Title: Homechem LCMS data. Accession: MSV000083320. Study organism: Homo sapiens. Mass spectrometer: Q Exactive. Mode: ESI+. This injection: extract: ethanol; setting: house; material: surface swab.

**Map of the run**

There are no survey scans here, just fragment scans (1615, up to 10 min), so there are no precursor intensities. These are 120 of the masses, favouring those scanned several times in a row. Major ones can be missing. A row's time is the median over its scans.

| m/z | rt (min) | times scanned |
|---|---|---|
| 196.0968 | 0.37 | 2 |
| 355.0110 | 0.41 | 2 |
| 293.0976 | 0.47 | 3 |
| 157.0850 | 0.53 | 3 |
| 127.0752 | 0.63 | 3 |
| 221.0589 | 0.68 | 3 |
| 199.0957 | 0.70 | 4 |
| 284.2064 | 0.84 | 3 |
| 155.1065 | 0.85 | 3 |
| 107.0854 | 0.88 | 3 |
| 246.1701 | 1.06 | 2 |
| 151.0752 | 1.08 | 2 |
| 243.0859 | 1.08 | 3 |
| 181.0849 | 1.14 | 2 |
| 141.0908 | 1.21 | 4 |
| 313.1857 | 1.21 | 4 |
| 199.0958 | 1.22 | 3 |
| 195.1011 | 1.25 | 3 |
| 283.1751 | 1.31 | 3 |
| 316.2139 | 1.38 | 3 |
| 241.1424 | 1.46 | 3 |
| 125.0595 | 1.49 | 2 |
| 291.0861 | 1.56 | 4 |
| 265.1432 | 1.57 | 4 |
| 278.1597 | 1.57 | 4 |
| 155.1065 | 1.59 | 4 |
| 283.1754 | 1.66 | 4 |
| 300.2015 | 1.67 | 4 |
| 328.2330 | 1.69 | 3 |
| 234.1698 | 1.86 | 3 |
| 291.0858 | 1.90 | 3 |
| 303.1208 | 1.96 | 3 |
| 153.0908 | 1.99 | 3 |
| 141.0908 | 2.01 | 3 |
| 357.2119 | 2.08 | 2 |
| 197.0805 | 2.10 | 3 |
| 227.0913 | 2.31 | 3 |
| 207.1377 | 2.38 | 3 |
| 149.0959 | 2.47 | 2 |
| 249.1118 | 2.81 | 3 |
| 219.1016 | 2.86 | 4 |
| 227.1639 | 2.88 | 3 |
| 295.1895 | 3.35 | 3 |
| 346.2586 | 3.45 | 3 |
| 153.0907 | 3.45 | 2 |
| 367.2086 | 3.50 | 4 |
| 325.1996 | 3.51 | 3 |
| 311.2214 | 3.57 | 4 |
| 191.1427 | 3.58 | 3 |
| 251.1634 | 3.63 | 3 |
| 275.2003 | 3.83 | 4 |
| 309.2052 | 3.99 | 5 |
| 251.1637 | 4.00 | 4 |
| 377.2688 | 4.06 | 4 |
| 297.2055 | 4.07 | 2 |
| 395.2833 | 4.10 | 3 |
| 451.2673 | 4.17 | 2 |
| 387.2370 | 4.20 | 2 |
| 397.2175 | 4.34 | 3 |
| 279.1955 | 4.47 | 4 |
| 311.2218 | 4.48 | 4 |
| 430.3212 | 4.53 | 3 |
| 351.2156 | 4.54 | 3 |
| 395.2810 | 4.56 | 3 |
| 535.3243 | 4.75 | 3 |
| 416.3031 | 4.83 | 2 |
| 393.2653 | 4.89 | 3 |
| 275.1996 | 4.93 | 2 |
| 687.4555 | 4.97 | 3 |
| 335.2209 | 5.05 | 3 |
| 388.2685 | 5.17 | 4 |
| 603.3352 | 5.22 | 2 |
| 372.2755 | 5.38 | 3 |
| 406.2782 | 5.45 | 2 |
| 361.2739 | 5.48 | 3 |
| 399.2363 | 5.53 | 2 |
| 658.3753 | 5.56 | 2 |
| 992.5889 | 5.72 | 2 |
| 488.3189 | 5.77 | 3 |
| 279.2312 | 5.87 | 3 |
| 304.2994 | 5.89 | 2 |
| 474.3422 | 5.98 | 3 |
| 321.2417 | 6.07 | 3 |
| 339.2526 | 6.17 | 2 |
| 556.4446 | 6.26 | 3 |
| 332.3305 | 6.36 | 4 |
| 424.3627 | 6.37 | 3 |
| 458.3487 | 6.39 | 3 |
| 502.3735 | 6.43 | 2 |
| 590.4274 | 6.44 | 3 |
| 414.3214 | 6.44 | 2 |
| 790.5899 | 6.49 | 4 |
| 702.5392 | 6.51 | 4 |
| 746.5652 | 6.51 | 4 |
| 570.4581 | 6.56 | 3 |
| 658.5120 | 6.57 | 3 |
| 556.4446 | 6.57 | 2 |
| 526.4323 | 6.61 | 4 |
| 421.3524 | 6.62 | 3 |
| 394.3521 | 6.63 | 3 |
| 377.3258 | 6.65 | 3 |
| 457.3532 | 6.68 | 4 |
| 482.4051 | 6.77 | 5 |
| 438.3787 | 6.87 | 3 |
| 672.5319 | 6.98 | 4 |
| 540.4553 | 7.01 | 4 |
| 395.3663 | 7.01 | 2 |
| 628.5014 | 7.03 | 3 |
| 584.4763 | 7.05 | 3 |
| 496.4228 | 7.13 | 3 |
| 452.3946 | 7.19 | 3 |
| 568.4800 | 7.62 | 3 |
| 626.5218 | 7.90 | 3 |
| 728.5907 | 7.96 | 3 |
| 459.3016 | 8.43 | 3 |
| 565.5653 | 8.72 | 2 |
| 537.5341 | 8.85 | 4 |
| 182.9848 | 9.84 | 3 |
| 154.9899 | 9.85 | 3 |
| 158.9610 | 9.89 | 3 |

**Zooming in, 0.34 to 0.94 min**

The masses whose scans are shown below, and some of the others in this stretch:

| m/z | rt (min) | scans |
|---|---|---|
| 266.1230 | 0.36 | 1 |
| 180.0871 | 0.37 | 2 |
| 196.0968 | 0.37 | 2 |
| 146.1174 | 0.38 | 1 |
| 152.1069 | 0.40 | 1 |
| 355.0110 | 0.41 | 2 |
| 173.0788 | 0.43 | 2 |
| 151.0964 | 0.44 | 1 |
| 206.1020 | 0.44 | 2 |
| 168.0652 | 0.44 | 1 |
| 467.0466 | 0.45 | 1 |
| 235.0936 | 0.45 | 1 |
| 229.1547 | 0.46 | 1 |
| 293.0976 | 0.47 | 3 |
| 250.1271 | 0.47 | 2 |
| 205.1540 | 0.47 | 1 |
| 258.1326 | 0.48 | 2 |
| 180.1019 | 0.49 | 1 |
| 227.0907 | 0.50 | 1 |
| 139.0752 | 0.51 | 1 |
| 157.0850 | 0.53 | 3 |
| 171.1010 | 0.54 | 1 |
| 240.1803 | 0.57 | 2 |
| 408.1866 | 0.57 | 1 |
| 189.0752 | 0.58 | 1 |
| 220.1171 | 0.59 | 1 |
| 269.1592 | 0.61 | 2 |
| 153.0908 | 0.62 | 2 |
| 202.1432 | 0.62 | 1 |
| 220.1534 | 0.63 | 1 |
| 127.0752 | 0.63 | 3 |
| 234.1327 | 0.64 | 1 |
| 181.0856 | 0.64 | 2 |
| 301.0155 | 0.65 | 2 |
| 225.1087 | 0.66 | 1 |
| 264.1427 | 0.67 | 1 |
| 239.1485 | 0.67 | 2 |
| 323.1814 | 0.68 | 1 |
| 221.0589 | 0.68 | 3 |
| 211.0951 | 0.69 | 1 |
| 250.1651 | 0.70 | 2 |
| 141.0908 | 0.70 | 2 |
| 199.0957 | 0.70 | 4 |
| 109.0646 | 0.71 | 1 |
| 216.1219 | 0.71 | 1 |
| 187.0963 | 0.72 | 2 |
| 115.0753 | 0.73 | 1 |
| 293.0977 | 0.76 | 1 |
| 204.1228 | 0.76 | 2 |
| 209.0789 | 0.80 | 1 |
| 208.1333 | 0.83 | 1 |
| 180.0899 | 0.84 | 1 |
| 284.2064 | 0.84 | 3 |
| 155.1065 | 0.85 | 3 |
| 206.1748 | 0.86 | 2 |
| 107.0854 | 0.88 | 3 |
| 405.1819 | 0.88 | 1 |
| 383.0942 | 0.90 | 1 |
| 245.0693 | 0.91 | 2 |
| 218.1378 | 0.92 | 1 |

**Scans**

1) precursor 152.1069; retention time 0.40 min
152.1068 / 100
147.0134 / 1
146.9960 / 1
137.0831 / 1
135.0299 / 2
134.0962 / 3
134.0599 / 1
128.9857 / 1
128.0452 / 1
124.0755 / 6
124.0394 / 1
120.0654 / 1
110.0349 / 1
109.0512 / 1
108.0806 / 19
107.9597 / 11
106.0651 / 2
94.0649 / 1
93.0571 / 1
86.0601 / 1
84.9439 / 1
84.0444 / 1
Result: C9H14NO+; most likely C9H13NO as [M+H]+. No structure assigned. (p = 0.85).
Annotated peaks:
- 86.0601 C4H8NO+
- 94.0649 C6H8N+
- 106.0651 C7H8N+
- 108.0806 C7H10N+
- 124.0755 C7H10NO+
- 134.0962 C9H12N+
- 152.1068 C9H14NO+ precursor

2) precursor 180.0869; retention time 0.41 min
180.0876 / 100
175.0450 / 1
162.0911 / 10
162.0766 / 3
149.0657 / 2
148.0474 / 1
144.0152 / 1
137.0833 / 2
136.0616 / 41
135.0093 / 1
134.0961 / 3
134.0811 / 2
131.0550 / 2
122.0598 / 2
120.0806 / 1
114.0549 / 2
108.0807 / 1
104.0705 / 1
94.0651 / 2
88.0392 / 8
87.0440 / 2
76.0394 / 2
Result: Tentative composition C7H10N5O+. (p = 0.61).
Annotated peaks:
- 136.0616 C5H6N5+
- 162.0766 C7H8N5+
- 180.0876 C7H10N5O+ precursor
Candidates for C7H9N5O [M+H]+, with the chance of each:
- 2-(6-aminopurin-9-yl)ethanol, Nc1ncnc2c1ncn2CCO (0.29)
- 2-(6-imino-7H-purin-1-yl)ethanol, N=c1c2[nH]cnc2ncn1CCO (0.11)
- something else (0.60)

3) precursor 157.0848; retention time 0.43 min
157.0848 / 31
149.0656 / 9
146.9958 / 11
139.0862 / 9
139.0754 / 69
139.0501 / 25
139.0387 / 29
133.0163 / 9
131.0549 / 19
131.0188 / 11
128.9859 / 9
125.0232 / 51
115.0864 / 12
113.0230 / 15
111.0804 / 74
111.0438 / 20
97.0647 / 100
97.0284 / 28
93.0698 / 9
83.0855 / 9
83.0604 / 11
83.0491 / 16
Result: C8H13O3+; most likely C8H12O3 as [M+H]+. No structure assigned. (p = 0.80).
Annotated peaks:
- 83.0491 C5H7O+
- 83.0855 C6H11+
- 93.0698 C7H9+
- 97.0284 C5H5O2+
- 97.0647 C6H9O+
- 111.0438 C6H7O2+
- 111.0804 C7H11O+
- 113.0230 C5H5O3+
- 139.0754 C8H11O2+
- 157.0848 C8H13O3+ precursor

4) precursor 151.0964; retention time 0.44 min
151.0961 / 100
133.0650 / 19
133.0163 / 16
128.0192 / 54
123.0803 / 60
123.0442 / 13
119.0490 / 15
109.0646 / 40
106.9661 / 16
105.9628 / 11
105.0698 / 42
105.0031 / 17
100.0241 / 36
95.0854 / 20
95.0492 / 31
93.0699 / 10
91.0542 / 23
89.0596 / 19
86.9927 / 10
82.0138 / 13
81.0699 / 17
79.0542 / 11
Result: Tentative composition C6H15O4+. Some main peaks are unassigned, so the spectrum may be mixed.

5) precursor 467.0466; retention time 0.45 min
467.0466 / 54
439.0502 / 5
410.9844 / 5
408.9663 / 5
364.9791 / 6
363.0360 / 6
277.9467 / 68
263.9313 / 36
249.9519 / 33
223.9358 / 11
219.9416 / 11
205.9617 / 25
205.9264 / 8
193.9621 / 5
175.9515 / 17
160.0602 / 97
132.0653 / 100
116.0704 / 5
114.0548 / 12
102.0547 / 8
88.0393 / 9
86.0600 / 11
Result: By mass alone: 160.0602 C6H10NO4+, 132.0653 C5H10NO3+, 116.0704 C5H10NO2+, 114.0548 C5H8NO2+, 102.0547 C4H8NO2+, 88.0393 C3H6NO2+, 86.0600 C4H8NO+. Formula: undetermined. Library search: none.

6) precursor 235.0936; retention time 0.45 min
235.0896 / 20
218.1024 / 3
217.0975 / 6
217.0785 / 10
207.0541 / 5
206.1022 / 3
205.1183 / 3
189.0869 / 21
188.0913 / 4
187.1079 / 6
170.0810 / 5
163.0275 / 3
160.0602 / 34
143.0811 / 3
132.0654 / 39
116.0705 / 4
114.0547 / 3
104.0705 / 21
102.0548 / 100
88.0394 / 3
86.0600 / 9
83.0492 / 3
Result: [M+H]+ of C8H14N2O6; best candidate, uncertain: Ethylenediaminetriacetic acid, O=C(O)CNCCN(CC(=O)O)CC(=O)O. (p = 0.68). Class: Carboxylic acids and derivatives.
Annotated peaks:
- 86.0600 C4H8NO+
- 102.0548 C4H8NO2+
- 104.0705 C4H10NO2+
- 132.0654 C5H10NO3+
- 160.0602 C6H10NO4+
- 189.0869 C7H13N2O4+
- 235.0896 C8H15N2O6+ precursor
Candidates for C8H14N2O6 [M+H]+, with the chance of each:
- Ethylenediaminetriacetic acid, O=C(O)CNCCN(CC(=O)O)CC(=O)O (0.68)
- something else (0.32)

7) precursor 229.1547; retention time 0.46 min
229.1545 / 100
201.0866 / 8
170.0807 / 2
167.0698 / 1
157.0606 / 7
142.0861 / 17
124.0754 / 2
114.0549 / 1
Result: Tentative composition C11H21N2O3+. (p = 0.50).
Annotated peaks:
- 114.0549 C5H8NO2+
- 124.0754 C7H10NO+
- 142.0861 C7H12NO2+
- 157.0606 C6H9N2O3+
- 170.0807 C8H12NO3+
- 229.1545 C11H21N2O3+ precursor

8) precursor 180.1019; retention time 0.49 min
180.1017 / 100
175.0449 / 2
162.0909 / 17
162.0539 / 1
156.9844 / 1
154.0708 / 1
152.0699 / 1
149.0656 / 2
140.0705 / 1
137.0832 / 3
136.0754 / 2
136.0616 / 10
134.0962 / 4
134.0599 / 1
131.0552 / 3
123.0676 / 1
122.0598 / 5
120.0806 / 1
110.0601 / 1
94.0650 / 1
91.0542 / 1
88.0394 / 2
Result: C10H14NO2+; most likely C10H13NO2 as [M+H]+. No structure assigned. (p = 0.75).
Annotated peaks:
- 88.0394 C3H6NO2+
- 91.0542 C7H7+
- 94.0650 C6H8N+
- 110.0601 C6H8NO+
- 120.0806 C8H10N+
- 122.0598 C7H8NO+
- 134.0599 C8H8NO+
- 134.0962 C9H12N+
- 136.0754 C8H10NO+
- 137.0832 C8H11NO+•
- 140.0705 C7H10NO2+
- 152.0699 C8H10NO2+
- 162.0909 C10H12NO+
- 180.1017 C10H14NO2+ precursor
Candidates for C10H13NO2 [M+H]+, with the chance of each:
- Maltoxazine, O=C1CCC2=C1N1CCCC1OC2 (0.06)
- CC(O)=C1CC(=O)C2=C1CCCN2 (0.04)
- something else (0.90)

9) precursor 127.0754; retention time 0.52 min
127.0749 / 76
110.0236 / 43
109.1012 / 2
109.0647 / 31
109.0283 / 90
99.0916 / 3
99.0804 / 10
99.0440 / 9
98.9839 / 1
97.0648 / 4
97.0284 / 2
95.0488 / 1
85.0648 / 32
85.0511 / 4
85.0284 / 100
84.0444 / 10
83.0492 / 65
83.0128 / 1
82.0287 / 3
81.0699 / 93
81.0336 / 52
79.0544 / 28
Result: C7H11O2+; most likely C7H10O2 as [M+H]+. No structure assigned. (p = 0.79).
Annotated peaks:
- 79.0544 C6H7+
- 81.0336 C5H5O+
- 81.0699 C6H9+
- 83.0492 C5H7O+
- 85.0284 C4H5O2+
- 85.0648 C5H9O+
- 97.0648 C6H9O+
- 99.0440 C5H7O2+
- 99.0804 C6H11O+
- 109.0647 C7H9O+
- 127.0749 C7H11O2+ precursor
Candidates for C7H10O2 [M+H]+, with the chance of each:
- 2-oxohept-3-enal, CCCC=CC(=O)C=O (0.09)
- 5-propylfuran-3-one, CCCC1=CC(=O)CO1 (0.06)
- 2-propylbut-2-enedial, CCCC(C=O)=CC=O (0.04)
- 4-oxohept-2-enal, CCCC(=O)C=CC=O (0.04)
- something else (0.77)

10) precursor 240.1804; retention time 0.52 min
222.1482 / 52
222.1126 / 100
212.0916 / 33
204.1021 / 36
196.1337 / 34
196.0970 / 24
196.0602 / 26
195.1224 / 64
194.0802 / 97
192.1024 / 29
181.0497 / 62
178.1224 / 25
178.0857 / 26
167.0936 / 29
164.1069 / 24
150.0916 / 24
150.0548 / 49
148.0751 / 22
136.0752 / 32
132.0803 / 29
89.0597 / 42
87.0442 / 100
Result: Ion formula C10H26NO5+; adduct and structure open. A better scan would help confirm this.

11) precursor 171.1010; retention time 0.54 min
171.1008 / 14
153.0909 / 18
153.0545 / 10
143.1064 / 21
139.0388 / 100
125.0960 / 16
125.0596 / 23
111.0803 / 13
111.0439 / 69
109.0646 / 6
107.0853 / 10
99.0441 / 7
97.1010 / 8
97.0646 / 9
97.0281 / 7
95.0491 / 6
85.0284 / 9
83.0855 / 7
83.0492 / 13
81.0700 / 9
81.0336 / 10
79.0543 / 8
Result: C9H15O3+; most likely C9H14O3 as [M+H]+. No structure assigned. (p = 0.81).
Annotated peaks:
- 79.0543 C6H7+
- 81.0336 C5H5O+
- 81.0700 C6H9+
- 83.0492 C5H7O+
- 83.0855 C6H11+
- 85.0284 C4H5O2+
- 95.0491 C6H7O+
- 97.0281 C5H5O2+
- 97.0646 C6H9O+
- 97.1010 C7H13+
- 99.0441 C5H7O2+
- 107.0853 C8H11+
- 109.0646 C7H9O+
- 111.0439 C6H7O2+
- 111.0803 C7H11O+
- 125.0596 C7H9O2+
- 125.0960 C8H13O+
- 143.1064 C8H15O2+
- 153.0909 C9H13O2+
- 171.1008 C9H15O3+ precursor

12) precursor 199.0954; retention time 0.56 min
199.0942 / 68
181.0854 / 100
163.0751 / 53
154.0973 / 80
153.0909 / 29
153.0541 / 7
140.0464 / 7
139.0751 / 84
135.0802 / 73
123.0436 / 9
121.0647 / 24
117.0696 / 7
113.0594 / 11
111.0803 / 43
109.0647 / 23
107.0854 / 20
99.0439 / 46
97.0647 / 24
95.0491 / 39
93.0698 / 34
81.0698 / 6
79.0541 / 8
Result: Losses from the precursor: H2O to 181.0854, 2 H2O to 163.0751, C2H4O2 to 139.0751, CH2O2 + H2O to 135.0802. By mass alone: 154.0973 C7H12N3O+, 135.0802 C9H11O+, 121.0647 C8H9O+, 113.0594 C6H9O2+, 111.0803 C7H11O+, 109.0647 C7H9O+, 107.0854 C8H11+, 99.0439 C5H7O2+, 97.0647 C6H9O+, 95.0491 C6H7O+, 93.0698 C7H9+, 81.0698 C6H9+, 79.0541 C6H7+. Formula: undetermined. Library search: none.

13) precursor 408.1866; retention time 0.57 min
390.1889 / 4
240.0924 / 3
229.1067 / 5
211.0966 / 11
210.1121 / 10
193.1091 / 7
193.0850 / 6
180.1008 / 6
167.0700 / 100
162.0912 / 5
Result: Tentative composition C17H30NO10+. (p = 0.62).
Annotated peaks:
- 162.0912 C10H12NO+
- 167.0700 C9H11O3+
- 180.1008 C10H14NO2+
- 193.0850 C11H13O3+
- 210.1121 C11H16NO3+
- 211.0966 C11H15O4+
- 229.1067 C11H17O5+
Candidates for C17H26O10 [M+NH4]+, with the chance of each:
- COc1cc(CC(O)CO)cc(OC)c1OC1OC(CO)C(O)C(O)C1O (0.21)
- something else (0.79)

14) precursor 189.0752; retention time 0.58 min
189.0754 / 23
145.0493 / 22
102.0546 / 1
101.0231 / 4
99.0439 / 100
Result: Tentative composition C8H13O5+. (p = 0.76).
Annotated peaks:
- 99.0439 C5H7O2+
- 145.0493 C6H9O4+
- 189.0754 C8H13O5+ precursor

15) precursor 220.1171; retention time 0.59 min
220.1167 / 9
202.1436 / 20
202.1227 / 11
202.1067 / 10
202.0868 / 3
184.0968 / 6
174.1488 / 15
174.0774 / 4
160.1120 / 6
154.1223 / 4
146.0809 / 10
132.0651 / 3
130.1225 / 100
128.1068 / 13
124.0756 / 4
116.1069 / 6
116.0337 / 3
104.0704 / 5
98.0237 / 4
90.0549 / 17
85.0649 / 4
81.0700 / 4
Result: [M+H]+ of C9H17NO5; best candidate, uncertain: pantothenic acid, CC(C)(CO)C(O)C(=O)NCCC(=O)O. (p = 0.65).
Annotated peaks:
- 90.0549 C3H8NO2+
- 104.0704 C4H10NO2+
- 116.1069 C6H14NO+
- 128.1068 C7H14NO+
- 130.1225 C7H16NO+
- 146.0809 C6H12NO3+
- 184.0968 C9H14NO3+
- 202.1067 C9H16NO4+
- 220.1167 C9H18NO5+ precursor
Candidates for C9H17NO5 [M+H]+, with the chance of each:
- pantothenic acid, CC(C)(CO)C(O)C(=O)NCCC(=O)O (0.65)
- something else (0.35)

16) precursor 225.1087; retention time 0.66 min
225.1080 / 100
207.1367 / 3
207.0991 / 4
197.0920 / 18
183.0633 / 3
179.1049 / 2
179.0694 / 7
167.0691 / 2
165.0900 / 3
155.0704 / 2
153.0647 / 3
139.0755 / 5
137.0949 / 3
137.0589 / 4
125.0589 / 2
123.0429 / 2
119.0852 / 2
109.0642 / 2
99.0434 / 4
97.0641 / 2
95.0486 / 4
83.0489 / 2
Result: C10H18NaO4+; most likely C10H18O4 as [M+Na]+. No structure assigned. A better scan would help confirm this. (p = 0.71).
Annotated peaks:
- 83.0489 C5H7O+
- 95.0486 C6H7O+
- 97.0641 C6H9O+
- 99.0434 C5H7O2+
- 109.0642 C7H9O+
- 119.0852 C9H11+
- 123.0429 C7H7O2+
- 125.0589 C7H9O2+
- 137.0589 C8H9O2+
- 137.0949 C9H13O+
- 139.0755 C8H11O2+
- 155.0704 C8H11O3+
- 165.0900 C10H13O2+
- 179.1049 C9H16NaO2+
- 183.0633 C7H12NaO4+
- 207.0991 C10H16NaO3+
- 225.1080 C10H18NaO4+ precursor

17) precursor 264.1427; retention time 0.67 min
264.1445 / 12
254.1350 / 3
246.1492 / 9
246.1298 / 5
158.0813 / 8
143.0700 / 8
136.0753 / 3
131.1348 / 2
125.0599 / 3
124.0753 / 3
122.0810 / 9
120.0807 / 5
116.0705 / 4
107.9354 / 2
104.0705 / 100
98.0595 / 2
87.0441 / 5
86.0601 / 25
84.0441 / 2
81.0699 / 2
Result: Tentative composition C11H22NO6+. (p = 0.69).
Annotated peaks:
- 86.0601 C4H8NO+
- 87.0441 C4H7O2+
- 104.0705 C4H10NO2+
- 116.0705 C5H10NO2+
- 120.0807 C8H10N+
- 122.0810 C4H12NO3+
- 143.0700 C7H11O3+
- 158.0813 C7H12NO3+
- 264.1445 C11H22NO6+ precursor

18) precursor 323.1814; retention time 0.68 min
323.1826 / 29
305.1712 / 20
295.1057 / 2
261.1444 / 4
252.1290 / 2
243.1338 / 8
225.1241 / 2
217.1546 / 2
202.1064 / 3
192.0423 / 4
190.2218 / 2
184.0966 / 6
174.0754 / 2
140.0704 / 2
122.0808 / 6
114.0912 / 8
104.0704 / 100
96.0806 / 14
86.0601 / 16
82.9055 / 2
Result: Losses from the precursor: H2O to 305.1712. Ranked ion formulas (unconfirmed): C13H27N2O7+, score 0.84; C14H31N2O2S2+, score 0.09. If right, neutral C13H26N2O7, [M+H]+. If C13H27N2O7+: fragments: 305.1712 C13H25N2O6+, 261.1444 C11H21N2O5+, 243.1338 C11H19N2O4+, 122.0808 C4H12NO3+, 114.0912 C6H12NO+, 104.0704 C4H10NO2+, 96.0806 C6H10N+, 86.0601 C4H8NO+. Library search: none.

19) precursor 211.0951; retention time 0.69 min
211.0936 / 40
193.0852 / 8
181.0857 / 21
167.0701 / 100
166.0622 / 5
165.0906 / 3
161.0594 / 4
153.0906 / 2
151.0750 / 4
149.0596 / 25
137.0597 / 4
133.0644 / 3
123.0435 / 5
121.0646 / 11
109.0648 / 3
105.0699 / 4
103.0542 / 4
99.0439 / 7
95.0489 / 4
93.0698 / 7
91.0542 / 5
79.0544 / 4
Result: Tentative composition C11H15O4+. A better scan would help confirm this. (p = 0.82).
Annotated peaks:
- 91.0542 C7H7+
- 93.0698 C7H9+
- 99.0439 C5H7O2+
- 121.0646 C8H9O+
- 123.0435 C7H7O2+
- 137.0597 C8H9O2+
- 149.0596 C9H9O2+
- 151.0750 C9H11O2+
- 167.0701 C9H11O3+
- 181.0857 C10H13O3+
- 193.0852 C11H13O3+

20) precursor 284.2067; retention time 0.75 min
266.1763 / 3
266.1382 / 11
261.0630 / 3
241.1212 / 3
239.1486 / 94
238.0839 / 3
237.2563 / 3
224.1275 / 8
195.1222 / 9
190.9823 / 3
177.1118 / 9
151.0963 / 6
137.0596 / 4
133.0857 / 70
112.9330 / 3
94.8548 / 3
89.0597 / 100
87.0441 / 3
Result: [M+NH4]+ of C12H26O6; best candidate, uncertain: 3,6,9,12,15-Pentaoxaheptadecan-1-ol, CCOCCOCCOCCOCCOCCO. (p = 0.54). Class: Organooxygen compounds.
Annotated peaks:
- 89.0597 C4H9O2+
- 133.0857 C6H13O3+
- 151.0963 C6H15O4+
- 195.1222 C8H19O5+
- 239.1486 C10H23O6+
Candidates for C12H26O6 [M+NH4]+, with the chance of each:
- 3,6,9,12,15-Pentaoxaheptadecan-1-ol, CCOCCOCCOCCOCCOCCO (0.54)
- something else (0.46)

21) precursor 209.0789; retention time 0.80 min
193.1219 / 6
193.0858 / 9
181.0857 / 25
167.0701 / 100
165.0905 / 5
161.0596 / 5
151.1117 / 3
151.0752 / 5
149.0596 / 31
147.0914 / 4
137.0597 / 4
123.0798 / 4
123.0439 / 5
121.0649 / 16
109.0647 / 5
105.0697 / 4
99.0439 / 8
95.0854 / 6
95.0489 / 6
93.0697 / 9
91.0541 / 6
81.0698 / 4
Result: Tentative composition C9H14NaO4+. This ion alone may not settle the call. (p = 0.74).
Annotated peaks:
- 81.0698 C6H9+
- 91.0541 C7H7+
- 93.0697 C7H9+
- 95.0489 C6H7O+
- 95.0854 C7H11+
- 99.0439 C5H7O2+
- 105.0697 C8H9+
- 109.0647 C7H9O+
- 121.0649 C8H9O+
- 123.0439 C7H7O2+
- 149.0596 C9H9O2+
- 151.0752 C9H11O2+
- 167.0701 C9H11O3+

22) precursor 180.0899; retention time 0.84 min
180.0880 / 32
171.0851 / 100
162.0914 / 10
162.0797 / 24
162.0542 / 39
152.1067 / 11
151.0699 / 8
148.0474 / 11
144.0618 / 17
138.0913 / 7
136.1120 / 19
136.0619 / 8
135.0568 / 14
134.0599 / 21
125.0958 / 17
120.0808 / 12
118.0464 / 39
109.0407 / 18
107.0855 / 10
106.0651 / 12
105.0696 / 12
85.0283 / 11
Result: Losses from the precursor: H2O to 162.0797. By mass alone: 138.0913 C8H12NO+, 120.0808 C8H10N+, 107.0855 C8H11+, 106.0651 C7H8N+, 105.0696 C8H9+. Formula: undetermined. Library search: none.

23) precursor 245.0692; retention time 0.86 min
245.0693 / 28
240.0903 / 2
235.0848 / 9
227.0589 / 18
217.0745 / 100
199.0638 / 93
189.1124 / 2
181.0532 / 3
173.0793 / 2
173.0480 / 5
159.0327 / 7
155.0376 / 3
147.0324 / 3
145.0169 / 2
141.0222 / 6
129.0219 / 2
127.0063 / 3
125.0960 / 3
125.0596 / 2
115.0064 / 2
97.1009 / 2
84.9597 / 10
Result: Reads as metal adduct ion. (p = 0.85)

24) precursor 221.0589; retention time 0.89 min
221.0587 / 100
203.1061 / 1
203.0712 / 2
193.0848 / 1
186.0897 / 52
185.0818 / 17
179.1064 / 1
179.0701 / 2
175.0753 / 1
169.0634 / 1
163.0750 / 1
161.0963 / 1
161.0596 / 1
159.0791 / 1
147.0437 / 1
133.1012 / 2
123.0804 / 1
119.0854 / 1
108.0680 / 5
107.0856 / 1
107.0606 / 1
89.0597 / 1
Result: C10H10ClN4+; most likely C10H9ClN4 as [M+H]+. No structure assigned. A better scan would help confirm this. (p = 0.83).
Annotated peaks:
- 185.0818 C10H9N4+
- 186.0897 C10H10N4+•
- 221.0587 C10H10ClN4+ precursor

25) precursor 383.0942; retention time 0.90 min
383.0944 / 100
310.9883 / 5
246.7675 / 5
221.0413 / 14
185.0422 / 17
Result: C15H20NaO10+; most likely C15H20O10 as [M+Na]+. No structure assigned. (p = 0.78).
Annotated peaks:
- 185.0422 C6H10NaO5+
- 221.0413 C9H10NaO5+
- 383.0944 C15H20NaO10+ precursor
Candidates for C15H20O10 [M+Na]+, with the chance of each:
- COc1cc(C(=O)OC2OC(CO)C(O)C(O)C2O)cc(O)c1OC (0.08)
- Benzoic acid + 1O, 2MeO, O-Hex, COc1cc(C(=O)OC2OC(CO)C(O)C(O)C2O)cc(OC)c1O (0.08)
- Glucosyringic acid, COc1cc(C(=O)O)cc(OC)c1OC1OC(CO)C(O)C(O)C1O (0.08)
- COc1cc(C(=O)O)c(OC)cc1OC1OC(CO)C(O)C(O)C1O (in silico) (0.04)
- something else (0.72)

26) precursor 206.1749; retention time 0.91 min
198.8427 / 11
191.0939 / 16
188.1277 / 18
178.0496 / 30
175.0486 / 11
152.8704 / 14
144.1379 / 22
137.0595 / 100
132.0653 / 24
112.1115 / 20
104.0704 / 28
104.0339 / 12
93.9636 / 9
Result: Tentative composition C10H24NO3+. A better scan would help confirm this.

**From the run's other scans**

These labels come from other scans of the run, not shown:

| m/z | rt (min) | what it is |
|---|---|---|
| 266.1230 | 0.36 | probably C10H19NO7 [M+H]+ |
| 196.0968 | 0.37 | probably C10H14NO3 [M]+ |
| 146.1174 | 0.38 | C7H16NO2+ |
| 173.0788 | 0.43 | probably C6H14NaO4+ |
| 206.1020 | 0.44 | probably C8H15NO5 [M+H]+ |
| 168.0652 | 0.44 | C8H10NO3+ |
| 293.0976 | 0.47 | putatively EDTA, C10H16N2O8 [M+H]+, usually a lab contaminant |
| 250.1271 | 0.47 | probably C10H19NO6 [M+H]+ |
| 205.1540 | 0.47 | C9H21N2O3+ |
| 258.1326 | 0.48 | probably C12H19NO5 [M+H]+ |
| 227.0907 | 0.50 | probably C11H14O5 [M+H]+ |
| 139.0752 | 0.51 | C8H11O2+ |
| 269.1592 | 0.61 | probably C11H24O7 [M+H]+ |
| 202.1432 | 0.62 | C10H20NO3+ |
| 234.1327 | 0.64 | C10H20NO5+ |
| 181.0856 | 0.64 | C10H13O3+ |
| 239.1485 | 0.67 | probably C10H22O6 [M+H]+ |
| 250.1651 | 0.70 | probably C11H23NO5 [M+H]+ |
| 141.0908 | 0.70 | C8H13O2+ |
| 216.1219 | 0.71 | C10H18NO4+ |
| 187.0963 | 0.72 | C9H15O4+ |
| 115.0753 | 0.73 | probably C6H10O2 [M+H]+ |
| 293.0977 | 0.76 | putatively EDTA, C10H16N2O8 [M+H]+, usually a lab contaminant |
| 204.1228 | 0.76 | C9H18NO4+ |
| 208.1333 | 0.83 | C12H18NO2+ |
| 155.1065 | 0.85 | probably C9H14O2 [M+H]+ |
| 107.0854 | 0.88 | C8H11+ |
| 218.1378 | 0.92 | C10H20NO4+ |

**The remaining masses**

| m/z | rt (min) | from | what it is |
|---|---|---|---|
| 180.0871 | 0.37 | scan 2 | tentatively C7H10N5O+ |
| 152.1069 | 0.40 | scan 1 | probably C9H13NO [M+H]+ |
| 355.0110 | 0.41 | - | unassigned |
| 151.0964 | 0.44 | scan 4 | tentatively C6H15O4+ (the spectrum may be mixed) |
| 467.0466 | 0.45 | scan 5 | unassigned |
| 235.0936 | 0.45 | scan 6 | tentatively Ethylenediaminetriacetic acid, C8H14N2O6 [M+H]+ |
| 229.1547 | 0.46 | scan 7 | tentatively C11H21N2O3+ |
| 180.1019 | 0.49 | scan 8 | probably C10H13NO2 [M+H]+ |
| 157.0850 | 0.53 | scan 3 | probably C8H12O3 [M+H]+ |
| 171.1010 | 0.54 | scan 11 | probably C9H14O3 [M+H]+ |
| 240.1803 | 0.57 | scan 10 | probably C10H26NO5+ |
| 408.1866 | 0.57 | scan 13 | tentatively C17H30NO10+ |
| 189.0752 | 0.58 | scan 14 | tentatively C8H13O5+ |
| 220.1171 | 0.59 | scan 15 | tentatively pantothenic acid, C9H17NO5 [M+H]+ |
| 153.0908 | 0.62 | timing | probably [M+H-H2O]+ of the molecule that gives 171.1010 (C9H14O3) |
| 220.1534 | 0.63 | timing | probably [M+NH4]+ of the molecule that gives 225.1087 (C10H18O4) |
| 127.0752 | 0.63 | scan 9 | probably C7H10O2 [M+H]+ |
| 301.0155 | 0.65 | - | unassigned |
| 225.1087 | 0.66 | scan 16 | probably C10H18O4 [M+Na]+ |
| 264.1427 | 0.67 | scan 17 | tentatively C11H22NO6+ |
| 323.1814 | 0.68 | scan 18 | unassigned |
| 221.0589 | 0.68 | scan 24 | probably C10H9ClN4 [M+H]+ |
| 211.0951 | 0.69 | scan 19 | tentatively C11H15O4+ |
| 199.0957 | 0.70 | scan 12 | unassigned |
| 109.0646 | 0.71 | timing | probably [M+H-H2O]+ of the molecule that gives 127.0752 (C7H10O2) |
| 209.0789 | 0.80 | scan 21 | tentatively C9H14NaO4+ |
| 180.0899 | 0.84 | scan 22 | unassigned |
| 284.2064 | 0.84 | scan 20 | tentatively 3,6,9,12,15-Pentaoxaheptadecan-1-ol, C12H26O6 [M+NH4]+, usually a lab contaminant |
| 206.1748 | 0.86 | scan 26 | tentatively C10H24NO3+ |
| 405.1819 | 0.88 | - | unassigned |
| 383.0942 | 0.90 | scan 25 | probably C15H20O10 [M+Na]+ |
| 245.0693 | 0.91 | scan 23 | probably a metal adduct ion |

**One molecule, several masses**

- At 0.54 min, 2 masses probably come from one molecule, C9H14O3: 171.1010 [M+H]+ and 153.0908 [M+H-H2O]+.
- At 0.63 min, 2 masses probably come from one molecule, C7H10O2: 127.0752 [M+H]+ and 109.0646 [M+H-H2O]+.
- At 0.66 min, 2 masses probably come from one molecule, C10H18O4: 225.1087 [M+Na]+ and 220.1534 [M+NH4]+.